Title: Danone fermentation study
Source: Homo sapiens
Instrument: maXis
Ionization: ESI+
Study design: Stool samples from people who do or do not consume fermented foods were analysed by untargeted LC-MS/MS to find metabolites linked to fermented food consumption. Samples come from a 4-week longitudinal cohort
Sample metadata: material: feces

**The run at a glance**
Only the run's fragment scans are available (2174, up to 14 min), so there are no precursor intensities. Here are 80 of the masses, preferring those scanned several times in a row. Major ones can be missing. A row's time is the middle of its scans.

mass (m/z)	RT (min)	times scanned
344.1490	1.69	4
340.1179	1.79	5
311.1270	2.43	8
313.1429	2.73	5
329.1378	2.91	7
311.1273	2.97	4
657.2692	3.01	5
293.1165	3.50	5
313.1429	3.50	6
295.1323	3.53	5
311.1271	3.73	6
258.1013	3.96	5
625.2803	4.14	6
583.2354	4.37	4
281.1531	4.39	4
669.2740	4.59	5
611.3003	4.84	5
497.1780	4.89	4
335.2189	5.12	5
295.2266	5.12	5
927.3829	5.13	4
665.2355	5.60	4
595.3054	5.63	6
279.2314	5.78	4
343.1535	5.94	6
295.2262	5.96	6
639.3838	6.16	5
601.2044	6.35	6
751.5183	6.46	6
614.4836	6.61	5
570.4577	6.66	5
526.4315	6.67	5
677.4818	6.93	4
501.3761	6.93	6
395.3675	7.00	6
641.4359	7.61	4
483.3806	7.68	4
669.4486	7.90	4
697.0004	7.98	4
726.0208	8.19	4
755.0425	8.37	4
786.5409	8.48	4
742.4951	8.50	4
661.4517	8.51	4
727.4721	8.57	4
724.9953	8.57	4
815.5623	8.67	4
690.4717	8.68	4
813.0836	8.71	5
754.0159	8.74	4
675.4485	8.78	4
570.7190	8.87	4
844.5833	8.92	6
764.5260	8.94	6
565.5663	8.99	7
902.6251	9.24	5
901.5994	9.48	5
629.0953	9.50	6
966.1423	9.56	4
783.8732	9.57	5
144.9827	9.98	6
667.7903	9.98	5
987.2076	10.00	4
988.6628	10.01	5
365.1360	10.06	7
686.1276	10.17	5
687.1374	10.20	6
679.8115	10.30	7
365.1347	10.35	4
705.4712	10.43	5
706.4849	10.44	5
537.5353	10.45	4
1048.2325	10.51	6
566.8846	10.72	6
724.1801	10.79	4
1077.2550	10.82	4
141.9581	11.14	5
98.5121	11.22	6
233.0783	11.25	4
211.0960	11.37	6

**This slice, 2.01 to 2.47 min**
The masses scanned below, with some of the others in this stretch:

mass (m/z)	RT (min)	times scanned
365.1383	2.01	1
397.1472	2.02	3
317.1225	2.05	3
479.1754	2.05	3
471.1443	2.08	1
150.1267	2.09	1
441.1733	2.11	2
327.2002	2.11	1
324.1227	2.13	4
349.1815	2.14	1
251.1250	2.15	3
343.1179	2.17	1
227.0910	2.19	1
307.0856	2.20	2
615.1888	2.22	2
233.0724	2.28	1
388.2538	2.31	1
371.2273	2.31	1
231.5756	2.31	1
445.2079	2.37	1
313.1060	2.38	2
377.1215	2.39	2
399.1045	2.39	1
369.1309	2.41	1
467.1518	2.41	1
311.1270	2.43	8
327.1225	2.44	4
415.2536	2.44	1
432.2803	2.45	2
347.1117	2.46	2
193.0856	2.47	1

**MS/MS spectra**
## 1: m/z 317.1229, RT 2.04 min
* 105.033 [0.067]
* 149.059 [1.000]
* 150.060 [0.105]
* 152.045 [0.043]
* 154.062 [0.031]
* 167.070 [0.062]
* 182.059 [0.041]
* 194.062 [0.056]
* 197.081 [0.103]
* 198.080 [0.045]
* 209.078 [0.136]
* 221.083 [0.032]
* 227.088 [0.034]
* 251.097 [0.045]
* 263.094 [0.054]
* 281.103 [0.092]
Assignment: Composition C14H21O8+; not identified further. Possibly formed in the source.
Peaks: m/z 105.033 C7H5O+; m/z 149.059 C9H9O2+; m/z 167.070 C9H11O3+; m/z 197.081 C10H13O4+; m/z 281.103 C14H17O6+

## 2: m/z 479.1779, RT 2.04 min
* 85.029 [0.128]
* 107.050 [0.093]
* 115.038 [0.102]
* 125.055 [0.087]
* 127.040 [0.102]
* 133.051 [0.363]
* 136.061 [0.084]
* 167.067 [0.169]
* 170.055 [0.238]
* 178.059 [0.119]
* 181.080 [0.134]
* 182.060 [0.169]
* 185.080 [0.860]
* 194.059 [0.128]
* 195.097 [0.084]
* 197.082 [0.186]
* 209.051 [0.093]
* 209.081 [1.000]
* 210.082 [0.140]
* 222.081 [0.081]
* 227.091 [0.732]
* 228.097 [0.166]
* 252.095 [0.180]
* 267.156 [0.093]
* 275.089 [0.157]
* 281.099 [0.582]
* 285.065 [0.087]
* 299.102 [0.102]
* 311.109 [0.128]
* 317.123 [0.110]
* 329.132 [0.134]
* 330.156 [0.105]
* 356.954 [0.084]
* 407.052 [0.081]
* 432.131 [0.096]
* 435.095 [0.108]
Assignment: Composition C20H31O13+; not identified further. This scan alone may not settle the call.

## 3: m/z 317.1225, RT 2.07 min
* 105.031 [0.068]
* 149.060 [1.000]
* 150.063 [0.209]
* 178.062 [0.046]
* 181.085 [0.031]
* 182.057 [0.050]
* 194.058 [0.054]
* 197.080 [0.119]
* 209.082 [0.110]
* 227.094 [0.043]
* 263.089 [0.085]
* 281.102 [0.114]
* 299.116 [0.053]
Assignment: Tentative composition C14H21O8+. Possibly formed in the source.
Peaks: m/z 149.060 C9H9O2+; m/z 197.080 C10H13O4+; m/z 209.082 C11H13O4+; m/z 281.102 C14H17O6+

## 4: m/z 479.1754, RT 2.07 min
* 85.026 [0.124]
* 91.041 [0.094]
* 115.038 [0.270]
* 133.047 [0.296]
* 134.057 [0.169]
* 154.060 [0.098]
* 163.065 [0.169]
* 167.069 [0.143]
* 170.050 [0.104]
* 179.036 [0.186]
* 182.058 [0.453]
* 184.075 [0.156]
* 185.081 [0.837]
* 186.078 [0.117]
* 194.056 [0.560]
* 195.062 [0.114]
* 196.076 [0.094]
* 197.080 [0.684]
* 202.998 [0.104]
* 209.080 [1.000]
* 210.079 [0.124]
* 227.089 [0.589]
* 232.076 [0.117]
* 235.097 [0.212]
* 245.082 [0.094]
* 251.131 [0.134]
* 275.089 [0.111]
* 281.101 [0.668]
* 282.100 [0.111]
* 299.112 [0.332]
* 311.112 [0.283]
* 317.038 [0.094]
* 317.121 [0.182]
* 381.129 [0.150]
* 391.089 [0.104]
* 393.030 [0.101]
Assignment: [M+H]+ of C20H30O13; probably Kelampayoside A, COc1cc(OC2OC(COC3OCC(O)(CO)C3O)C(O)C(O)C2O)cc(OC)c1OC or a near isomer. Likely class: Organooxygen compounds.
Structure candidates for C20H30O13 [M+H]+, most likely first: Kelampayoside A, COc1cc(OC2OC(COC3OCC(O)(CO)C3O)C(O)C(O)C2O)cc(OC)c1OC 23%; COc1cc(OC2OC(COC3OCC(O)C(O)C3O)C(O)C(O)C2O)cc(OC)c1OC 3%; other 74%
Peaks: m/z 115.038 C5H7O3+; m/z 182.058 C9H10O4+•; m/z 185.081 C9H13O4+; m/z 194.056 C10H10O4+•; m/z 197.080 C10H13O4+; m/z 209.080 C11H13O4+; m/z 235.097 C13H15O4+; m/z 281.101 C14H17O6+; m/z 299.112 C14H19O7+; m/z 311.112 C15H19O7+; m/z 391.089 C15H19O12+

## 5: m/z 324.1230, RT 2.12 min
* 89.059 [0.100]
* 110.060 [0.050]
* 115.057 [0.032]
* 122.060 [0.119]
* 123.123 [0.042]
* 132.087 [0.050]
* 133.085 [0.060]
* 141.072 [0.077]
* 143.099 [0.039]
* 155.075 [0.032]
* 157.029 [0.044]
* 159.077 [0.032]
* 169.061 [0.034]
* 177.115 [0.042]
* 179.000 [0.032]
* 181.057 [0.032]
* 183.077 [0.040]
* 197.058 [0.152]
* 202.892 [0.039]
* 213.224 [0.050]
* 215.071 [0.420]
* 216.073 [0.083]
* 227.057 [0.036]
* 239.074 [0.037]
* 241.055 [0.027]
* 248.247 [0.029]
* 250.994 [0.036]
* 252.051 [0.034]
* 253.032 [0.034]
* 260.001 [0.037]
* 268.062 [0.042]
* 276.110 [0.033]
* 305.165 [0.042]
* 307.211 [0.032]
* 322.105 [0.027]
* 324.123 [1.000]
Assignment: Tentative composition C19H18NO4+.
Peaks: m/z 110.060 C6H8NO+; m/z 122.060 C7H8NO+; m/z 197.058 C13H9O2+; m/z 215.071 C13H11O3+; m/z 268.062 C15H10NO4+; m/z 324.123 C19H18NO4+ (precursor)

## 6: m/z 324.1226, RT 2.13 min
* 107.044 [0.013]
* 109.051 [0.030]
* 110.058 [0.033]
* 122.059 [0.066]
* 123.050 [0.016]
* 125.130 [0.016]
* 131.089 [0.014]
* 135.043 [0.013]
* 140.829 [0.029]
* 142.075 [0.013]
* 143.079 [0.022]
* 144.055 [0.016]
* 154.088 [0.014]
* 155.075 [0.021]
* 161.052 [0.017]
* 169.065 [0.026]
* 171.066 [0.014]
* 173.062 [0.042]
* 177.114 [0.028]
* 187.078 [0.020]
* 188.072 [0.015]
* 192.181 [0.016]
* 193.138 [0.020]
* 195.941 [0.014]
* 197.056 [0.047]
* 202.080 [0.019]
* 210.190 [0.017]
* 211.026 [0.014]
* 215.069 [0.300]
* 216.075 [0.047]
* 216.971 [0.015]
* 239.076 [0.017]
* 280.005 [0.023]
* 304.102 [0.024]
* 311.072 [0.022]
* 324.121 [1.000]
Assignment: Tentative composition C19H18NO4+. This scan alone may not settle the call.

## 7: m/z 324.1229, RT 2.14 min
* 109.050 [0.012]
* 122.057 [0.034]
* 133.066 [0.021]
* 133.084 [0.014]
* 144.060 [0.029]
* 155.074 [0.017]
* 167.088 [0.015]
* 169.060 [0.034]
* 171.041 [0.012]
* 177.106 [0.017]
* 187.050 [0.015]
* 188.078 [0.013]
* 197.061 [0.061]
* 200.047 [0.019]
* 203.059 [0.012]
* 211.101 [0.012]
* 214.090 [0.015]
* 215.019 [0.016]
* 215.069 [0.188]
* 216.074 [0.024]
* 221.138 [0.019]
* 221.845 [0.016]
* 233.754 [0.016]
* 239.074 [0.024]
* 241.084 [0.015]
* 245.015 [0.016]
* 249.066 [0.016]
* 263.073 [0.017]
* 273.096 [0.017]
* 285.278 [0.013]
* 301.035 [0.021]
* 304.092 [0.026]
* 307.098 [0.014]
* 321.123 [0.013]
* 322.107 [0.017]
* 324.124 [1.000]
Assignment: Tentative composition C19H18NO4+.
Peaks: m/z 109.050 C3H9O4+; m/z 133.066 C9H9O+; m/z 200.047 C12H8O3+•; m/z 215.069 C13H11O3+; m/z 241.084 C15H13O3+; m/z 307.098 C19H15O4+; m/z 324.124 C19H18NO4+ (precursor)

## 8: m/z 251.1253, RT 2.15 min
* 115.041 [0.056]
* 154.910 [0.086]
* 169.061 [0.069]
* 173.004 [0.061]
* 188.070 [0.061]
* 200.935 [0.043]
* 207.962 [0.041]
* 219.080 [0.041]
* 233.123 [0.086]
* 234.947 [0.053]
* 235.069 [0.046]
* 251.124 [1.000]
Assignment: Tentative composition C12H20NaO4+. This ion alone may not settle the call.

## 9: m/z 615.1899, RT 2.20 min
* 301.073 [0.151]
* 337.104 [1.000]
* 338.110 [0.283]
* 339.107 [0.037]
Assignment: No annotation.

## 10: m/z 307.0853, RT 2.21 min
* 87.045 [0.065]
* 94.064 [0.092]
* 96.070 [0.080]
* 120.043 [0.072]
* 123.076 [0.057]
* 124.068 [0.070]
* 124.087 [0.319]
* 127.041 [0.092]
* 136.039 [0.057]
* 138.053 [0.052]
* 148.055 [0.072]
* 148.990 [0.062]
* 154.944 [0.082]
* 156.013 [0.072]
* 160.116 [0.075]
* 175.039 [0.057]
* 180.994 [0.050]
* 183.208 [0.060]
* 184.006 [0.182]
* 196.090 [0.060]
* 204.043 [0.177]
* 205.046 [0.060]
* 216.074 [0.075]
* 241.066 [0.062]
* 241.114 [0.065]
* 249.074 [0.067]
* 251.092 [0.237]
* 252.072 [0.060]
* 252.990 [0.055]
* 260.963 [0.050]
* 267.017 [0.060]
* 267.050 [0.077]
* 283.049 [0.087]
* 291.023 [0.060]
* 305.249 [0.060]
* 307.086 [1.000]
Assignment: Tentative composition C13H15N4O3S+.

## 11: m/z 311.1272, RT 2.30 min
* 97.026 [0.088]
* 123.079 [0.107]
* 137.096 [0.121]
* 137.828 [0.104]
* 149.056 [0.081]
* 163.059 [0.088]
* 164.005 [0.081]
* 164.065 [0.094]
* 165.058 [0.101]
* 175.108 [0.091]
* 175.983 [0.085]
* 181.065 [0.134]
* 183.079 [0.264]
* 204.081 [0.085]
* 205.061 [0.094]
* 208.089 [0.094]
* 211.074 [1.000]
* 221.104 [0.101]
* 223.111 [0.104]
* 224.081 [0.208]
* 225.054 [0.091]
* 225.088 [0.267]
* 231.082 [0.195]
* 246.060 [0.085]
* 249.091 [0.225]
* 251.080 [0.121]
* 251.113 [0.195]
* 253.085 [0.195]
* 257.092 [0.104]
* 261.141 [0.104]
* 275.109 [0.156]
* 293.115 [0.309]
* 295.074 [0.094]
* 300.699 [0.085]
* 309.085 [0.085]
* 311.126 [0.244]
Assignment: Tentative composition C19H19O4+.

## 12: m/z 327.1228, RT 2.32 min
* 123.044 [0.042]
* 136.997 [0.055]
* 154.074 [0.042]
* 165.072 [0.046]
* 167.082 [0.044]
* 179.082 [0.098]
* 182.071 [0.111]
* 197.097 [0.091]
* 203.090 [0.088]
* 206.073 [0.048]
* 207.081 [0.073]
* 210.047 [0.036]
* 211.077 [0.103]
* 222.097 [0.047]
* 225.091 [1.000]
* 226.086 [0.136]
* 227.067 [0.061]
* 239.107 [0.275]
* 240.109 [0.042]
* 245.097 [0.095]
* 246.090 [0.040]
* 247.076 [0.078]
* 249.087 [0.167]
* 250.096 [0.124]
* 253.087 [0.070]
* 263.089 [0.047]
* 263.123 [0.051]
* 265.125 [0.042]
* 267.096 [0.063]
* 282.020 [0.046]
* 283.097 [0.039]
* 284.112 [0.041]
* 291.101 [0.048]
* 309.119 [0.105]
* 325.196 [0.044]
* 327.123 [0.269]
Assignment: Composition C19H19O5+; not identified further.
Peaks: m/z 123.044 C7H7O2+; m/z 207.081 C15H11O+; m/z 225.091 C15H13O2+; m/z 239.107 C16H15O2+; m/z 245.097 C18H13O+; m/z 247.076 C17H11O2+; m/z 253.087 C16H13O3+; m/z 291.101 C19H15O3+; m/z 327.123 C19H19O5+ (precursor)

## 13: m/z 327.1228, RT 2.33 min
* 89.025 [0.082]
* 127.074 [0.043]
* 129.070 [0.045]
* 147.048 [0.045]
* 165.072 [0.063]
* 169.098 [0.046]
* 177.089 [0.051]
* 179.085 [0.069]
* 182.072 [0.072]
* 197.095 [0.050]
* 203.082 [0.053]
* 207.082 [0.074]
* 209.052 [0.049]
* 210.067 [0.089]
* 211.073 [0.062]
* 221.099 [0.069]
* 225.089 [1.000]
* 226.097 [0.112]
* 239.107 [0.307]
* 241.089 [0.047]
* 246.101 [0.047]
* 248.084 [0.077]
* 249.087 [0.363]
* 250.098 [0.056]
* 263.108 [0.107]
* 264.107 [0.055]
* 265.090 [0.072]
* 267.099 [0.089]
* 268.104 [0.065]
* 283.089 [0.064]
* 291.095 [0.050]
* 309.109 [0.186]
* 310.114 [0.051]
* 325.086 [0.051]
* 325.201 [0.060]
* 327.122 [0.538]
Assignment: Tentative composition C19H19O5+. This scan alone may not settle the call.
Peaks: m/z 129.070 C10H9+; m/z 179.085 C14H11+; m/z 197.095 C14H13O+; m/z 225.089 C15H13O2+; m/z 226.097 C15H14O2+•; m/z 239.107 C16H15O2+; m/z 327.122 C19H19O5+ (precursor)

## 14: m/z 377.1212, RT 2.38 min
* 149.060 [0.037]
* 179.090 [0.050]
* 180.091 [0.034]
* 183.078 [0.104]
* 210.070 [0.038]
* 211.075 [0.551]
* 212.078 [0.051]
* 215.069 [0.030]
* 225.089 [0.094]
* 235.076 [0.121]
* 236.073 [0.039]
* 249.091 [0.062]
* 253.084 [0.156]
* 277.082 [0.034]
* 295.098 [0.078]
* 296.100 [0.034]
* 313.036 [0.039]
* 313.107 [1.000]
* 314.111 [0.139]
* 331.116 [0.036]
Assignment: C19H21O8+; most likely C19H20O8 as [M+H]+. No structure assigned.
Peaks: m/z 211.075 C14H11O2+; m/z 235.076 C16H11O2+; m/z 249.091 C17H13O2+; m/z 295.098 C18H15O4+; m/z 313.107 C18H17O5+

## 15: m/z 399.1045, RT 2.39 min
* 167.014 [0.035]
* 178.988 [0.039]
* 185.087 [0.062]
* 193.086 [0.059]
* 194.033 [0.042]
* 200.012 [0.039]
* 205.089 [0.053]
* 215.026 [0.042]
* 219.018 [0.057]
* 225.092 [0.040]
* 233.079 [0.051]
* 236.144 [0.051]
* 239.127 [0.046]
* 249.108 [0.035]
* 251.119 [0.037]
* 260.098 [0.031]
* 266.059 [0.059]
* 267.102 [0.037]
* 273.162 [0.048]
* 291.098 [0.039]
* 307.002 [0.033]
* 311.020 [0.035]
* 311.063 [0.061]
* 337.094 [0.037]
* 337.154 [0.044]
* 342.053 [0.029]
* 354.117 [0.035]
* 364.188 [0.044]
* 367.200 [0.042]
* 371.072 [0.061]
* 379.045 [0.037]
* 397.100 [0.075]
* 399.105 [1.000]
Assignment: Appears at about the same time as scan 14, and together they fit one molecule, C19H20O8, as [M+H]+ there and [M+Na]+ here. That would make the ion C19H20NaO8+.

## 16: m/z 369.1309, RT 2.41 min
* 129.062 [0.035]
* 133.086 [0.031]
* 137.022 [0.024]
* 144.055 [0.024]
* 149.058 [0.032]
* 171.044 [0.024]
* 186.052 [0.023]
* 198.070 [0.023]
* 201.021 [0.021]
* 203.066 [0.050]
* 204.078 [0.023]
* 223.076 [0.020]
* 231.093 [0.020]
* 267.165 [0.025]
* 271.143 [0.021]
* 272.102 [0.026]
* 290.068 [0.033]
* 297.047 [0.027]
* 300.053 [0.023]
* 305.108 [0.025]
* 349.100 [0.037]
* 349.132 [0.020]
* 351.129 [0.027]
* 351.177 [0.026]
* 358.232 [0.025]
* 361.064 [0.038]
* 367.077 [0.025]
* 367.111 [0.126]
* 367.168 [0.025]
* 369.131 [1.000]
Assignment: Tentative composition C19H22NaO6+.

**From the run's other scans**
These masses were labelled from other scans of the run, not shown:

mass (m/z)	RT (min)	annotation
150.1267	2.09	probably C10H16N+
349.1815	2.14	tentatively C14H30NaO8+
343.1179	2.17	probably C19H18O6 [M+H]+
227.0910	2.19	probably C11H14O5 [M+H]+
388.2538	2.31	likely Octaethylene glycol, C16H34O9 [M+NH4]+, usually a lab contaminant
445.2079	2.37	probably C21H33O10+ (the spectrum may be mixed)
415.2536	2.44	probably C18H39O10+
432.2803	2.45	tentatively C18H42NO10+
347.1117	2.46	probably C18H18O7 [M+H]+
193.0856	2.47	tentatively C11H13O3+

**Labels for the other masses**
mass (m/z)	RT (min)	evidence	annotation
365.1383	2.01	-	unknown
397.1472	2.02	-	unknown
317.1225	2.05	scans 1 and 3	probably C14H21O8+
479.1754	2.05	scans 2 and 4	likely Kelampayoside A or an isomer, C20H30O13 [M+H]+
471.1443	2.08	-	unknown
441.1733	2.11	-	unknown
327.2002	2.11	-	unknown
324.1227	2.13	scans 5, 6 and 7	tentatively C19H18NO4+
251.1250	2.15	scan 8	tentatively C12H20NaO4+
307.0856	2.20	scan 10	tentatively C13H15N4O3S+
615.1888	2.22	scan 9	unknown
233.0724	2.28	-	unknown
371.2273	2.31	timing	probably [M+H]+ of the molecule that gives 388.2538 (likely Octaethylene glycol), usually a lab contaminant
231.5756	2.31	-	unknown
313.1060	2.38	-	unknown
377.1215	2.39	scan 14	probably C19H20O8 [M+H]+
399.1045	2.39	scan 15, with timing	probably [M+Na]+ of the molecule that gives 377.1215 (C19H20O8)
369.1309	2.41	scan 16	tentatively C19H22NaO6+
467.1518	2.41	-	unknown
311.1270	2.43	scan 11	tentatively C19H19O4+
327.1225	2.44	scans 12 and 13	C19H19O5+

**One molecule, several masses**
- At 2.31 min, 2 masses probably come from one molecule, likely Octaethylene glycol (C16H34O9), usually a lab contaminant: 388.2538 [M+NH4]+ and 371.2273 [M+H]+.
- At 2.39 min, 2 masses probably come from one molecule, C19H20O8: 377.1215 [M+H]+ and 399.1045 [M+Na]+.